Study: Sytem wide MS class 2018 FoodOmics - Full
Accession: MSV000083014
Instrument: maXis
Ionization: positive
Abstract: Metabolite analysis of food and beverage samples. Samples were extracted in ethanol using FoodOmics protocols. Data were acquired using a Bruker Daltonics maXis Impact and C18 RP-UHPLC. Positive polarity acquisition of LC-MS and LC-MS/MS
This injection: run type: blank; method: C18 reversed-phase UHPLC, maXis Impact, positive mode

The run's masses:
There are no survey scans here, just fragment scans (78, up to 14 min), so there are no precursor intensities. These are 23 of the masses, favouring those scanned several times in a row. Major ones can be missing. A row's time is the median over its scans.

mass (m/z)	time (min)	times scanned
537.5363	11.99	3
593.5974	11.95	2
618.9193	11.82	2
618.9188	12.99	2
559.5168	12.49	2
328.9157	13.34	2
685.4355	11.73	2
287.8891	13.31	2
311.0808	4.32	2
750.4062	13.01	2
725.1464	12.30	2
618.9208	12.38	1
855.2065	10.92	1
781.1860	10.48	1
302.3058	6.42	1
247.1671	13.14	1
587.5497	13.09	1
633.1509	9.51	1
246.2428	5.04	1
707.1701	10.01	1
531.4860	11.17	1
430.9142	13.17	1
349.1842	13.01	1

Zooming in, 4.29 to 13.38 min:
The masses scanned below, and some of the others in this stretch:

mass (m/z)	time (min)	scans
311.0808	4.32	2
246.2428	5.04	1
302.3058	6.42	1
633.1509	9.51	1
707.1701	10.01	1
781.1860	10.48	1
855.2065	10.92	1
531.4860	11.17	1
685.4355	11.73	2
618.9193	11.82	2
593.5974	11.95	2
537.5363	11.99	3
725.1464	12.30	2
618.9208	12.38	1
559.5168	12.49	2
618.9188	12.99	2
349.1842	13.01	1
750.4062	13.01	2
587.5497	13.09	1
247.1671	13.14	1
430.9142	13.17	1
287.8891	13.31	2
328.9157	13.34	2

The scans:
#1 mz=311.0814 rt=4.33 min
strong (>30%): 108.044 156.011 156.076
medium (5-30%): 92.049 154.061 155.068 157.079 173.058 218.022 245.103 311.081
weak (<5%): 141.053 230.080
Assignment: [M+H]+ of C12H14N4O4S, probably Sulfadimethoxine, COc1cc(NS(=O)(=O)c2ccc(N)cc2)nc(OC)n1. Class: Benzene and substituted derivatives.
Assigned peaks: 92.049: C6H6N+ | 108.044: C6H6NO+ | 154.061: C6H8N3O2+ | 156.011: C6H6NO2S+ | 156.076: C6H10N3O2+ | 218.022: C6H8N3O4S+ (loss of C6H7N) | 245.103: C12H13N4O2+ (loss of H2O2S) | 311.081: C12H15N4O4S+ precursor
Possible structures for C12H14N4O4S [M+H]+ (probability): Sulfadimethoxine, COc1cc(NS(=O)(=O)c2ccc(N)cc2)nc(OC)n1 79% | sulphamoprine, COc1cc(OC)nc(NS(=O)(=O)c2ccc(N)cc2)n1 9% | Sulfadoxine, COc1ncnc(NS(=O)(=O)c2ccc(N)cc2)c1OC 5% | other 7%

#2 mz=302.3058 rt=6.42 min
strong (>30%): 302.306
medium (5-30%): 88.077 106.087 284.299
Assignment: Ion formula C18H40NO2+; adduct and structure open.

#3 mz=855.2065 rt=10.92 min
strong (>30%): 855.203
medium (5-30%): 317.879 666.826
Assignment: Reads as siloxane background ion. This scan alone may not settle the call.

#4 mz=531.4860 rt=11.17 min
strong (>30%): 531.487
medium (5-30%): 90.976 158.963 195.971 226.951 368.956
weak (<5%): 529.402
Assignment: Ion formula C32H64N2NaO2+; adduct and structure open. This ion alone may not settle the call.

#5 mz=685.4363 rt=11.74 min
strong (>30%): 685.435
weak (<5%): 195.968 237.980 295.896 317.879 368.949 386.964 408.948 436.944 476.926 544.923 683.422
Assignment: Ion formula C42H63NaO4P+; adduct and structure open. This ion alone may not settle the call.

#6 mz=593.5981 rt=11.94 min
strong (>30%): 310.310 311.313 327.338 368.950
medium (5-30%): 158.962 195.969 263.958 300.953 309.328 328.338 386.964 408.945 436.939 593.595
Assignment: [M+H]+ of C38H76N2O2; probably CCCCCCCCCCCCCCCCCC(=O)NCCNC(=O)CCCCCCCCCCCCCCCCC or a near isomer. Class: Fatty Acyls.
Assigned peaks: 309.328: C20H41N2+ | 310.310: C20H40NO+ | 327.338: C20H43N2O+ | 593.595: C38H77N2O2+ precursor

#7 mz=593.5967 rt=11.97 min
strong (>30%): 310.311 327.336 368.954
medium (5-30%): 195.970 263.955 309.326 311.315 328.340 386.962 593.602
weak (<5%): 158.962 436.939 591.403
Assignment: [M+H]+ of C38H76N2O2; probably CCCCCCCCCCCCCCCCCC(=O)NCCNC(=O)CCCCCCCCCCCCCCCCC or a near isomer. Class: Fatty Acyls.
Assigned peaks: 309.326: C20H41N2+ | 310.311: C20H40NO+ | 327.336: C20H43N2O+ | 593.602: C38H77N2O2+ precursor

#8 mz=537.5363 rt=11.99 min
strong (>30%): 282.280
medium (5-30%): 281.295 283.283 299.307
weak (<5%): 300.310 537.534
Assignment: Tentatively N-[2-(hexadecanoylamino)ethyl]hexadecanamide, CCCCCCCCCCCCCCCC(=O)NCCNC(=O)CCCCCCCCCCCCCCC or a related isomer (C34H68N2O2, [M+H]+). Class: Fatty Acyls.
Assigned peaks: 281.295: C18H37N2+ | 282.280: C18H36NO+ | 299.307: C18H39N2O+ | 537.534: C34H69N2O2+ precursor

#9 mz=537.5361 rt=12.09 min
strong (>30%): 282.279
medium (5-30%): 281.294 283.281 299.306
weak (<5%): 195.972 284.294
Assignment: Tentatively N-[2-(hexadecanoylamino)ethyl]hexadecanamide, CCCCCCCCCCCCCCCC(=O)NCCNC(=O)CCCCCCCCCCCCCCC or a related isomer (C34H68N2O2, [M+H]+). Class: Fatty Acyls.
Assigned peaks: 281.294: C18H37N2+ | 282.279: C18H36NO+ | 284.294: C18H38NO+ | 299.306: C18H39N2O+

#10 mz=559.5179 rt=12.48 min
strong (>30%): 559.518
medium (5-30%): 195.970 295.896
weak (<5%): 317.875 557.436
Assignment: Reads as inorganic or metal-containing ion.

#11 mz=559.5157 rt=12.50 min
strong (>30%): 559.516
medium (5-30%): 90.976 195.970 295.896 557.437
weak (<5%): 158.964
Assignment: Reads as inorganic or metal-containing ion.

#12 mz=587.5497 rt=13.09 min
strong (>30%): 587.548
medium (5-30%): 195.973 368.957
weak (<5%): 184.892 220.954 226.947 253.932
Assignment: Reads as inorganic or metal-containing ion.

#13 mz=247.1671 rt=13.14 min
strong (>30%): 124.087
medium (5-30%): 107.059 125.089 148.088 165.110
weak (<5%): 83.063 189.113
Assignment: Best ion formula, uncertain: C12H19N6+.
Assigned peaks: 124.087: C6H10N3+ | 148.088: C8H10N3+ (loss of C4H9N3) | 189.113: C10H13N4+ (loss of C2H6N2)

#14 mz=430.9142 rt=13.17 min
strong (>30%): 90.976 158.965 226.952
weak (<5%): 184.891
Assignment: Reads as salt cluster ion.

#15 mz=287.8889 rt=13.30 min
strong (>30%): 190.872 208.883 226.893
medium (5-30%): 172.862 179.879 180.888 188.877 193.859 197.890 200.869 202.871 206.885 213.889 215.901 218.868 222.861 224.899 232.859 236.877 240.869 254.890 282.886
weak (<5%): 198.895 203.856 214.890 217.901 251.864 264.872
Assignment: Reads as inorganic or metal-containing ion.

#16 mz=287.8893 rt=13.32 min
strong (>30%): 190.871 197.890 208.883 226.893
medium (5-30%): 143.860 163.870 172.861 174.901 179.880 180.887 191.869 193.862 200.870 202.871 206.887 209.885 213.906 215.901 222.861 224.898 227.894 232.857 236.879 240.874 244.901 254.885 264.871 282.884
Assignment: Reads as inorganic or metal-containing ion.

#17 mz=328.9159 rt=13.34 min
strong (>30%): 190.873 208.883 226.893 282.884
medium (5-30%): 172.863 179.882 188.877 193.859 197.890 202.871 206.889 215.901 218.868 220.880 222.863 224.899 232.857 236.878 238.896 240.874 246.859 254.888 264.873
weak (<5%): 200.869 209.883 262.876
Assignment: Reads as inorganic or metal-containing ion.

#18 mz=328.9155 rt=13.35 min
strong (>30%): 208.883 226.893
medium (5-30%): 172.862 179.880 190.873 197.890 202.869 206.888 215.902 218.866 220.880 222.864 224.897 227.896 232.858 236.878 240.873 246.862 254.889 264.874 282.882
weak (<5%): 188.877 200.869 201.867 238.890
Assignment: Reads as inorganic or metal-containing ion.

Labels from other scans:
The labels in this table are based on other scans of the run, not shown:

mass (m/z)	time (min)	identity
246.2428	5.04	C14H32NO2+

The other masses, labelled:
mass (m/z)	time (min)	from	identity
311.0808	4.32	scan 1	likely Sulfadimethoxine, C12H14N4O4S [M+H]+, often an added standard
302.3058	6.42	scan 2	probably C18H40NO2+
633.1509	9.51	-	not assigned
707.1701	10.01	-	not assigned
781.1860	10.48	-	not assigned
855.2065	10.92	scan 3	probably a siloxane background ion
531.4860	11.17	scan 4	probably C32H64N2NaO2+
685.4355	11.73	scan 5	probably C42H63NaO4P+
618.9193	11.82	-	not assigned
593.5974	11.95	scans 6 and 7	likely CCCCCCCCCCCCCCCCCC(=O)NCCNC(=O)CCCCCCCCCCCCCCCCC or an isomer, C38H76N2O2 [M+H]+, usually a lab contaminant
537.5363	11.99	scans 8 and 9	tentatively N-[2-(hexadecanoylamino)ethyl]hexadecanamide or an isomer, C34H68N2O2 [M+H]+, usually a lab contaminant
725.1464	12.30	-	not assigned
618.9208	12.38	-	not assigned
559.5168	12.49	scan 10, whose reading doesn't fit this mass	not assigned
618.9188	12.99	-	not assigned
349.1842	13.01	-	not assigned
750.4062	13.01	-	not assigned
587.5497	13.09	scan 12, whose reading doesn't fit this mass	not assigned
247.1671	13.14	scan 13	tentatively C12H19N6+
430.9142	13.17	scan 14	probably a salt cluster ion
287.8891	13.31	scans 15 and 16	probably an inorganic or metal-containing ion
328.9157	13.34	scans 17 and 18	probably an inorganic or metal-containing ion